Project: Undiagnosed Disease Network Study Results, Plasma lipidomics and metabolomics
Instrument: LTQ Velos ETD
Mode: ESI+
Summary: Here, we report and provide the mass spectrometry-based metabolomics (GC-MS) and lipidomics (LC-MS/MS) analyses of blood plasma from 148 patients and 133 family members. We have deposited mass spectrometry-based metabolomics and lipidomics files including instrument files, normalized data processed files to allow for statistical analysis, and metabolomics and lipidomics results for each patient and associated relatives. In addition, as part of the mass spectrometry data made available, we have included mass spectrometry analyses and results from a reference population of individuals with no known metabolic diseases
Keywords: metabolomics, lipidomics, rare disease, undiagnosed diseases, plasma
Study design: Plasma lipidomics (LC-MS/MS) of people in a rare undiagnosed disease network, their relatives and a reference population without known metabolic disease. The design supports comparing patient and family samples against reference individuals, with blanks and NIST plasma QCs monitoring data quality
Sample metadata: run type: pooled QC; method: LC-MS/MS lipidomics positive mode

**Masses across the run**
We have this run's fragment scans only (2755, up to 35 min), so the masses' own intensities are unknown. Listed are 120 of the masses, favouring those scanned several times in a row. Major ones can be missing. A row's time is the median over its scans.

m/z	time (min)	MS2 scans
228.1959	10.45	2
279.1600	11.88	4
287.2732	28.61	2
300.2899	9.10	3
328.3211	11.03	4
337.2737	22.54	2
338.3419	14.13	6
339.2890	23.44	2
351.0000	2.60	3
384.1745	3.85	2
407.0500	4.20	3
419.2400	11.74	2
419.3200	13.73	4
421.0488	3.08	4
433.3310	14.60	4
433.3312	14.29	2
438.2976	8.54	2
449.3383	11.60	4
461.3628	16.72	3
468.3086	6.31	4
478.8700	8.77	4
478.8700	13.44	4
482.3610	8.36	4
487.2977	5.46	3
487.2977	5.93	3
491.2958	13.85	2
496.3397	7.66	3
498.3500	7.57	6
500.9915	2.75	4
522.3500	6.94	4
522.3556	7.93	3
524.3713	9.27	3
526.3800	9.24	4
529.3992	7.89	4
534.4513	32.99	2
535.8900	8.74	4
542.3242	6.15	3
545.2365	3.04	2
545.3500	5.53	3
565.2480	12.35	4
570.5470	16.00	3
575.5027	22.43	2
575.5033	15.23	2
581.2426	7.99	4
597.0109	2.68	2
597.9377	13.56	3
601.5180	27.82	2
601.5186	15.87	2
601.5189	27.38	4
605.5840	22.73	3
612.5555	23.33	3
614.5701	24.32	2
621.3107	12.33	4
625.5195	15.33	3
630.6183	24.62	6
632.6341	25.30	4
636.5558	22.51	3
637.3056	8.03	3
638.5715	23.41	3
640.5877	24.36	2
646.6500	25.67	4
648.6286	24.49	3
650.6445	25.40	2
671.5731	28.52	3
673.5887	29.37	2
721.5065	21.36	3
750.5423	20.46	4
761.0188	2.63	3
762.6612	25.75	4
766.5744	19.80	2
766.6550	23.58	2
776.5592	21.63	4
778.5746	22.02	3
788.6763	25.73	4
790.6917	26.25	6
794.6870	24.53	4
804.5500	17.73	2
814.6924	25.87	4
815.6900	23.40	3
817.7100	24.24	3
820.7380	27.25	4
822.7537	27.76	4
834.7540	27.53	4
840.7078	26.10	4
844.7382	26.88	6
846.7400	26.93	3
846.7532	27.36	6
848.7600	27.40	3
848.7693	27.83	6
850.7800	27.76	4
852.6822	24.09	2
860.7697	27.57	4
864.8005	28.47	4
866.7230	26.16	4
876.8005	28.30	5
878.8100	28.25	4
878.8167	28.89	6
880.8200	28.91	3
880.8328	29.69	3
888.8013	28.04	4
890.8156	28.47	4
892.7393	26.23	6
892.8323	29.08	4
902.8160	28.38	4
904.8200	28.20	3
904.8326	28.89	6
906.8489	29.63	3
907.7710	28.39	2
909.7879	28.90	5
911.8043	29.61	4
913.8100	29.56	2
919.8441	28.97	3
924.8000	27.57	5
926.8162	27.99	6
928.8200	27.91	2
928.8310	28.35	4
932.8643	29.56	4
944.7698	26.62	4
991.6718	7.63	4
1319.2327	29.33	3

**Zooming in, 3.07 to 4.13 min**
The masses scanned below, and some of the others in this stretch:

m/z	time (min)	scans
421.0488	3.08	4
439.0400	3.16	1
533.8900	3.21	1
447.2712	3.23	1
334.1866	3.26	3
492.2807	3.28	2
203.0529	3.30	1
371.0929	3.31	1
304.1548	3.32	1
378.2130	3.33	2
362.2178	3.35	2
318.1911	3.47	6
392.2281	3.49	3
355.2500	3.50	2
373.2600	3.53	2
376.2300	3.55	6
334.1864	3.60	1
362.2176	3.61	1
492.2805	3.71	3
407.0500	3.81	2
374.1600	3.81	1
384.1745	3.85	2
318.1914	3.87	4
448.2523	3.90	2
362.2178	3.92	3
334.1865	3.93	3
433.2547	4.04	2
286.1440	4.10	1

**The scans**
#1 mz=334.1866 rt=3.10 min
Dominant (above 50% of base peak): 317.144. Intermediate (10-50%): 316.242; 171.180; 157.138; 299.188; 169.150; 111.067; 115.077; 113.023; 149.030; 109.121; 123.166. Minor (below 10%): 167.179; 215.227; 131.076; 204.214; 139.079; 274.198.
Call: Tentative composition C15H28NO7+. A better scan would help confirm this.

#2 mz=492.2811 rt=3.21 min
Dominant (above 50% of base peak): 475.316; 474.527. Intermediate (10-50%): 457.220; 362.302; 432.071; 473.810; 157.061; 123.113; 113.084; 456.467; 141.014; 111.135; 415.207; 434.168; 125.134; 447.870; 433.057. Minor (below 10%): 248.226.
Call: Tentative composition C23H42NO10+. A better scan would help confirm this.

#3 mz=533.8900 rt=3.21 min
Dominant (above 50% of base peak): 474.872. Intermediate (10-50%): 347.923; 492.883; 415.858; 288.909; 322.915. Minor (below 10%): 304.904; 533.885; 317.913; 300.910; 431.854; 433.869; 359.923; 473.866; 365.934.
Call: Reads as inorganic or metal-containing ion. Confidence 0.80.

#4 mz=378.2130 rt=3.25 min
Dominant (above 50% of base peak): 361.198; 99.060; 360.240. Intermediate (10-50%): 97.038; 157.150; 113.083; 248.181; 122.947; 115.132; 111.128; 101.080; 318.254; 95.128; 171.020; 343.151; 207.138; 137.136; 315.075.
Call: Tentative composition C17H32NO8+. A better scan would help confirm this. Much of the strong signal is not assigned to this ion.

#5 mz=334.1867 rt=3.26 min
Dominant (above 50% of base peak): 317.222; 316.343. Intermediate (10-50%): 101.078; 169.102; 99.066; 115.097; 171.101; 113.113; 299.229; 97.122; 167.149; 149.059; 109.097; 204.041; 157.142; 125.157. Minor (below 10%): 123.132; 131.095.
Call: Tentative composition C15H28NO7+. A better scan would help confirm this. Much of the strong signal is not assigned to this ion.

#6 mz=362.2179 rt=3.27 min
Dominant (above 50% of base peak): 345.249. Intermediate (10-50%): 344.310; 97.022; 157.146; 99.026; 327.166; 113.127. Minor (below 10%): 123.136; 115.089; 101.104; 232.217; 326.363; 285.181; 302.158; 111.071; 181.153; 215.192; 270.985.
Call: Ion formula C17H32NO7+; adduct and structure open. A better scan would help confirm this.

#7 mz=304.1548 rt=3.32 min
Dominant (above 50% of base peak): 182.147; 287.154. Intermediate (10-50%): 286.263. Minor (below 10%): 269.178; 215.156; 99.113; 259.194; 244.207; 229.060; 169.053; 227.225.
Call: Tentative composition C17H22NO4+. A better scan would help confirm this.

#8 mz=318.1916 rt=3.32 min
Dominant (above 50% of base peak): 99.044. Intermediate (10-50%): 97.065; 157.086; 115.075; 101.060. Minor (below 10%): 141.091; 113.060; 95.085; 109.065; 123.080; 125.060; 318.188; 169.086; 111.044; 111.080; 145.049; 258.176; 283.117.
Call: Likely formula C15H24O6 ([M+NH4]+, ion C15H28NO6+). Confidence 0.88.
Peaks: m/z 318.188 precursor | m/z 169.086 C9H13O3+ | m/z 157.086 C8H13O3+ | m/z 141.091 C8H13O2+ | m/z 125.060 C7H9O2+ | m/z 123.080 C8H11O+ | m/z 115.075 C6H11O2+ | m/z 113.060 C6H9O2+ | m/z 111.080 C7H11O+ | m/z 111.044 C6H7O2+ | m/z 109.065 C7H9O+ | m/z 101.060 C5H9O2+ | m/z 99.044 C5H7O2+ | m/z 97.065 C6H9O+ | m/z 95.085 C7H11+
Candidates for C15H24O6 [M+NH4]+, with the chance of each: 0.11 CC=COC1C(C2COC(C)(C)O2)OC2OC(C)(C)OC21 | 0.89 none of these

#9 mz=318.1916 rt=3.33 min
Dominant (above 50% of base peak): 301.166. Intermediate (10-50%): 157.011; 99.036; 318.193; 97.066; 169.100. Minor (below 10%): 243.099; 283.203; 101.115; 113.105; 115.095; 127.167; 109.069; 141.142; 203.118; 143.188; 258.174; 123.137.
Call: Tentative composition C15H28NO6+. A better scan would help confirm this. Confidence 0.73.
Peaks: m/z 318.193 precursor | m/z 301.166 C15H25O6+ loss of NH3

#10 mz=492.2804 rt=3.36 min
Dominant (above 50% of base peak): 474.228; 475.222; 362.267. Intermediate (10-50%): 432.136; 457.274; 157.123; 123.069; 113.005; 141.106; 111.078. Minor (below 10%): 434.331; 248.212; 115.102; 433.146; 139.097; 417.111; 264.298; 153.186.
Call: Ion formula C23H42NO10+; adduct and structure open. A better scan would help confirm this.

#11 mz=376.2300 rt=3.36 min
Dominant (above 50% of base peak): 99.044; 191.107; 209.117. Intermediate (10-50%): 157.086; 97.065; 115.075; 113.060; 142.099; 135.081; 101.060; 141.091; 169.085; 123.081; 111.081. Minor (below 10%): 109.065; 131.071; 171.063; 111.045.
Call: Ranked ion formulas (unconfirmed): C16H35NNaO7+, score 0.76. Top candidate: [M+Na]+ of C16H35NO7. Assuming C16H35NNaO7+: assigned ions: 191.107 C12H15O2+, 171.063 C6H12NaO4+, 157.086 C8H13O3+, 141.091 C8H13O2+, 135.081 C9H11O+, 131.071 C6H11O3+, 123.081 C8H11O+, 115.075 C6H11O2+, 113.060 C6H9O2+, 111.081 C7H11O+, 111.045 C6H7O2+, 109.065 C7H9O+, 101.060 C5H9O2+, 99.044 C5H7O2+, 97.065 C6H9O+.

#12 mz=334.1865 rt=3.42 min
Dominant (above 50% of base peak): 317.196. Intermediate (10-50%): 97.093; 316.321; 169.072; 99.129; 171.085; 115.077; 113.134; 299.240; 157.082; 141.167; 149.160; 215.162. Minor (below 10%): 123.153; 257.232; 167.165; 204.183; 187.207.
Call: Tentative composition C15H28NO7+. A better scan would help confirm this. Much of the strong signal is not assigned to this ion.

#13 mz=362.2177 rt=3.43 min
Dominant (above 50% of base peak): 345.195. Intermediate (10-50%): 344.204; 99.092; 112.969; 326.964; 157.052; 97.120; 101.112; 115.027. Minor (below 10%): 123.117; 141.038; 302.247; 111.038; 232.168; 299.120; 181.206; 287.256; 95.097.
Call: Ion formula C17H32NO7+; adduct and structure open. A better scan would help confirm this.

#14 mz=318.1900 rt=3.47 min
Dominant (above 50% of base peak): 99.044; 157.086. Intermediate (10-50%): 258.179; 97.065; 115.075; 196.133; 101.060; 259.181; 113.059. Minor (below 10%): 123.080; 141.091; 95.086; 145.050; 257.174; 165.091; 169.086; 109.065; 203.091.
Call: Ion formula C15H28NO6+; adduct and structure open. Confidence 0.99.
Peaks: m/z 257.174 C14H25O4+ loss of CH3NO2 | m/z 203.091 C9H15O5+ | m/z 196.133 C11H18NO2+ | m/z 169.086 C9H13O3+ | m/z 165.091 C10H13O2+ | m/z 157.086 C8H13O3+ | m/z 145.050 C6H9O4+ | m/z 141.091 C8H13O2+ | m/z 123.080 C8H11O+ | m/z 115.075 C6H11O2+ | m/z 113.059 C6H9O2+ | m/z 109.065 C7H9O+ | m/z 101.060 C5H9O2+ | m/z 99.044 C5H7O2+ | m/z 97.065 C6H9O+ | m/z 95.086 C7H11+

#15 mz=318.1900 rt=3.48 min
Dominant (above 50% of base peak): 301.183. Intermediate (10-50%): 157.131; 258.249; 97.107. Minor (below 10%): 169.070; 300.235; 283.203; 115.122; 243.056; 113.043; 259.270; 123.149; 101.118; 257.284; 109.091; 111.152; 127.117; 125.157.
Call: Ion formula C15H28NO6+; adduct and structure open. A better scan would help confirm this.

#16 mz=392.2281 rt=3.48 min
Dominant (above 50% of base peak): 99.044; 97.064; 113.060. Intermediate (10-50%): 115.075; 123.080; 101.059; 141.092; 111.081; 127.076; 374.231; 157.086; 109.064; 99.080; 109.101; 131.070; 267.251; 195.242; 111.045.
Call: Tentative composition C18H34NO8+. Confidence 0.64.
Peaks: m/z 157.086 C8H13O3+ | m/z 141.092 C8H13O2+ | m/z 131.070 C6H11O3+ | m/z 127.076 C7H11O2+ | m/z 123.080 C8H11O+ | m/z 115.075 C6H11O2+ | m/z 113.060 C6H9O2+ | m/z 111.081 C7H11O+ | m/z 109.101 C8H13+ | m/z 109.064 C7H9O+ | m/z 101.059 C5H9O2+ | m/z 99.080 C6H11O+ | m/z 99.044 C5H7O2+ | m/z 97.064 C6H9O+

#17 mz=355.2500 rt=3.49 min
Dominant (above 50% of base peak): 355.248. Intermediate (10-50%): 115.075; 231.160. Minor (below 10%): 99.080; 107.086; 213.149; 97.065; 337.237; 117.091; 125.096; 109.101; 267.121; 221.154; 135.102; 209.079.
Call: Fragments with one fitting formula: 115.075 C6H11O2+, 107.086 C8H11+, 99.080 C6H11O+, 97.065 C6H9O+.

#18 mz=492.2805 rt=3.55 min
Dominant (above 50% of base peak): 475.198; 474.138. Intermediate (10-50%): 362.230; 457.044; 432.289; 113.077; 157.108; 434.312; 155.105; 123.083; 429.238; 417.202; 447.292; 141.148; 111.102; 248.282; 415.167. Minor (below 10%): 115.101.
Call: Fragments with one fitting formula: 157.108 C6H13N4O+.

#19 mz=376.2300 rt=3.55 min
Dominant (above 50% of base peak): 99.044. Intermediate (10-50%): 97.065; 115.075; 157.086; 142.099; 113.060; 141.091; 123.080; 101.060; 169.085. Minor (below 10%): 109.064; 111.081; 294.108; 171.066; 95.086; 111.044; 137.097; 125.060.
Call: Ranked ion formulas (unconfirmed): C16H35NNaO7+, score 0.73; C22H34NO2S+, score 0.27. Top candidate: [M+Na]+ of C16H35NO7. Assuming C16H35NNaO7+: fragments: 171.066 C8H11O4+, 169.085 C9H13O3+, 157.086 C8H13O3+, 141.091 C8H13O2+, 137.097 C9H13O+, 125.060 C7H9O2+, 123.080 C8H11O+, 115.075 C6H11O2+, 113.060 C6H9O2+, 111.081 C7H11O+, 111.044 C6H7O2+, 109.064 C7H9O+, 101.060 C5H9O2+, 99.044 C5H7O2+, 97.065 C6H9O+, 95.086 C7H11+.

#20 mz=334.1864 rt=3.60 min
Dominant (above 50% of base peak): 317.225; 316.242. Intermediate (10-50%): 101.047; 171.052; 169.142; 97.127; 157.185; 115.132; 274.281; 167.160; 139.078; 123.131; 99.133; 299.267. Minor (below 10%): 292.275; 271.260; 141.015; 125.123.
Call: Ion formula C15H28NO7+; adduct and structure open. A better scan would help confirm this. Much of the strong signal is not assigned to this ion.

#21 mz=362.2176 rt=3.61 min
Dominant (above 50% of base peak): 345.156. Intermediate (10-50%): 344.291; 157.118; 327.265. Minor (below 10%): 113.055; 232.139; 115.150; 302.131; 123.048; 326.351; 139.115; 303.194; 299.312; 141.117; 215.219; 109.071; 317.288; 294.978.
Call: Ion formula C17H32NO7+; adduct and structure open. A better scan would help confirm this. Much of the strong signal is not assigned to this ion.

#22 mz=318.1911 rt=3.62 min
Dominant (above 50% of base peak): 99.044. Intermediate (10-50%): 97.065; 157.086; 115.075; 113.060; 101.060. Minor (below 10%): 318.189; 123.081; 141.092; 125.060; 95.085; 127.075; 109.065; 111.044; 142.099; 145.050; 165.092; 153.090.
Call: Likely formula C15H24O6 ([M+NH4]+, ion C15H28NO6+). Confidence 0.93.
Peaks: m/z 318.189 precursor | m/z 157.086 C8H13O3+ | m/z 141.092 C8H13O2+ | m/z 127.075 C7H11O2+ | m/z 125.060 C7H9O2+ | m/z 123.081 C8H11O+ | m/z 115.075 C6H11O2+ | m/z 113.060 C6H9O2+ | m/z 111.044 C6H7O2+ | m/z 109.065 C7H9O+ | m/z 101.060 C5H9O2+ | m/z 99.044 C5H7O2+ | m/z 97.065 C6H9O+ | m/z 95.085 C7H11+

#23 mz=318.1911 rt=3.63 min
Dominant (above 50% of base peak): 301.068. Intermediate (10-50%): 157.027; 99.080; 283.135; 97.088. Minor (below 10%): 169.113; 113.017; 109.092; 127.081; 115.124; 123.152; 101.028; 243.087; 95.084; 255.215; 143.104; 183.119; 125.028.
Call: Ion formula C15H28NO6+; adduct and structure open. A better scan would help confirm this. Much of the strong signal is not assigned to this ion.

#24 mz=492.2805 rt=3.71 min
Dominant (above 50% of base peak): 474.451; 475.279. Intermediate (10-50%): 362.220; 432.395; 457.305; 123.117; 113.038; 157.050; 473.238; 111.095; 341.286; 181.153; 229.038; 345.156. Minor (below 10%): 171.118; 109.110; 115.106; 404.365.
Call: Ion formula C23H42NO10+; adduct and structure open. A better scan would help confirm this.

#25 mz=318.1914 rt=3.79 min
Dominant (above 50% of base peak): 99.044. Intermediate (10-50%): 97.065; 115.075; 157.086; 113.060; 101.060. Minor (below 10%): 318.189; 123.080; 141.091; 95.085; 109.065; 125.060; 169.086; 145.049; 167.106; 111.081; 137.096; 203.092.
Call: Ion formula C15H28NO6+; adduct and structure open. Confidence 0.99.
Peaks: m/z 318.189 precursor | m/z 203.092 C9H15O5+ | m/z 169.086 C9H13O3+ | m/z 167.106 C10H15O2+ | m/z 157.086 C8H13O3+ | m/z 145.049 C6H9O4+ | m/z 141.091 C8H13O2+ | m/z 137.096 C9H13O+ | m/z 125.060 C7H9O2+ | m/z 123.080 C8H11O+ | m/z 115.075 C6H11O2+ | m/z 113.060 C6H9O2+ | m/z 111.081 C7H11O+ | m/z 109.065 C7H9O+ | m/z 101.060 C5H9O2+ | m/z 99.044 C5H7O2+ | m/z 97.065 C6H9O+ | m/z 95.085 C7H11+

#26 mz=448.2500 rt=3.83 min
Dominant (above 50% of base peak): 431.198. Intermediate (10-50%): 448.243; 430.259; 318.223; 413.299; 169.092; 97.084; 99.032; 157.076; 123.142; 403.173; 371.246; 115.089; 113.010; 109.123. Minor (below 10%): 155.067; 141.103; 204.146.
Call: Fragments with one fitting formula: 157.076 C10H9N2+, 141.103 C7H13N2O+.

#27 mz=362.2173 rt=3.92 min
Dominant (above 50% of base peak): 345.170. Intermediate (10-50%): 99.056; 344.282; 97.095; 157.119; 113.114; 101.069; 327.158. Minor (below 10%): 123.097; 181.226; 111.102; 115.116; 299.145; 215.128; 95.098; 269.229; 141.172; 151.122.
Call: Ion formula C17H32NO7+; adduct and structure open. A better scan would help confirm this. Much of the strong signal is not assigned to this ion.

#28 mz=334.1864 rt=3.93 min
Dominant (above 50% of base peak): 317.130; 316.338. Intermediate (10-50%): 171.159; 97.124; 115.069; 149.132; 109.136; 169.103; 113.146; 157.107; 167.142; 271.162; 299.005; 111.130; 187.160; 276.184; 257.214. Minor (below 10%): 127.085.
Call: Tentative composition C15H28NO7+. A better scan would help confirm this. Much of the strong signal is not assigned to this ion.

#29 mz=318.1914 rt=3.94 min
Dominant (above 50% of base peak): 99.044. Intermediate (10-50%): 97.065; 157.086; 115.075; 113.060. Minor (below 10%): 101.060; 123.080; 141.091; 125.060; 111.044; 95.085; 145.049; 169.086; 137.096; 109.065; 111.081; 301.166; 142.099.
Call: Ion formula C15H28NO6+; adduct and structure open. Confidence 0.99.
Peaks: m/z 169.086 C9H13O3+ | m/z 157.086 C8H13O3+ | m/z 145.049 C6H9O4+ | m/z 141.091 C8H13O2+ | m/z 137.096 C9H13O+ | m/z 125.060 C7H9O2+ | m/z 123.080 C8H11O+ | m/z 115.075 C6H11O2+ | m/z 113.060 C6H9O2+ | m/z 111.044 C6H7O2+ | m/z 101.060 C5H9O2+ | m/z 99.044 C5H7O2+ | m/z 97.065 C6H9O+ | m/z 95.085 C7H11+

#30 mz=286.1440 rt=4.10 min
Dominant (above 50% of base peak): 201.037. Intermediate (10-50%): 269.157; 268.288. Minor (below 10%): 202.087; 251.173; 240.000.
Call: Tentative composition C17H20NO3+. A better scan would help confirm this.

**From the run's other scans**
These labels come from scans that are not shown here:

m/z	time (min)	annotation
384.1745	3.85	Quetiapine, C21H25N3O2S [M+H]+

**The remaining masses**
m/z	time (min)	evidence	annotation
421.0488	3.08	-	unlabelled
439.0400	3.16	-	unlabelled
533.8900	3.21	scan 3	probably an inorganic or metal-containing ion
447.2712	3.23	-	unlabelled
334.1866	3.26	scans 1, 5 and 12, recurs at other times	tentatively C15H28NO7+ (perhaps background, or a peak's tail)
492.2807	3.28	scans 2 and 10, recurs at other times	tentatively C23H42NO10+ (perhaps background, or a peak's tail)
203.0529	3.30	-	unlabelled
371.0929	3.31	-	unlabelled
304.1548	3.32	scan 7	tentatively C17H22NO4+
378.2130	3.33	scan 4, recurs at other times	tentatively C17H32NO8+ (the spectrum may be mixed) (perhaps background, or a peak's tail)
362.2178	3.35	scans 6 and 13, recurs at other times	probably C17H32NO7+ (perhaps background, or a peak's tail)
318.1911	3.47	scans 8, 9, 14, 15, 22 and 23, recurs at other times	probably C15H24O6 [M+NH4]+ (perhaps background, or a peak's tail)
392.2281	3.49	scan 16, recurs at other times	tentatively C18H34NO8+ (perhaps background, or a peak's tail)
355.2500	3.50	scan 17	unlabelled
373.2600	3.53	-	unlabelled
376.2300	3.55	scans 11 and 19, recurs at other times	unlabelled (perhaps background, or a peak's tail)
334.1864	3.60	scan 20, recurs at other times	probably C15H28NO7+ (the spectrum may be mixed) (perhaps background, or a peak's tail)
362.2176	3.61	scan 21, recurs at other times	probably C17H32NO7+ (the spectrum may be mixed) (perhaps background, or a peak's tail)
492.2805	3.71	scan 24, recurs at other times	probably C23H42NO10+ (perhaps background, or a peak's tail)
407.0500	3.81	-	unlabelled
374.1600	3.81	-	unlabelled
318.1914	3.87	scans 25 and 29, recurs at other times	C15H28NO6+ (perhaps background, or a peak's tail)
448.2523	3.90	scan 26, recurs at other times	unlabelled (perhaps background, or a peak's tail)
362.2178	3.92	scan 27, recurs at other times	probably C17H32NO7+ (the spectrum may be mixed) (perhaps background, or a peak's tail)
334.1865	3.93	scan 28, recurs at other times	tentatively C15H28NO7+ (the spectrum may be mixed) (perhaps background, or a peak's tail)
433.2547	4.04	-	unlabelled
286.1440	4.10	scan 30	tentatively C17H20NO3+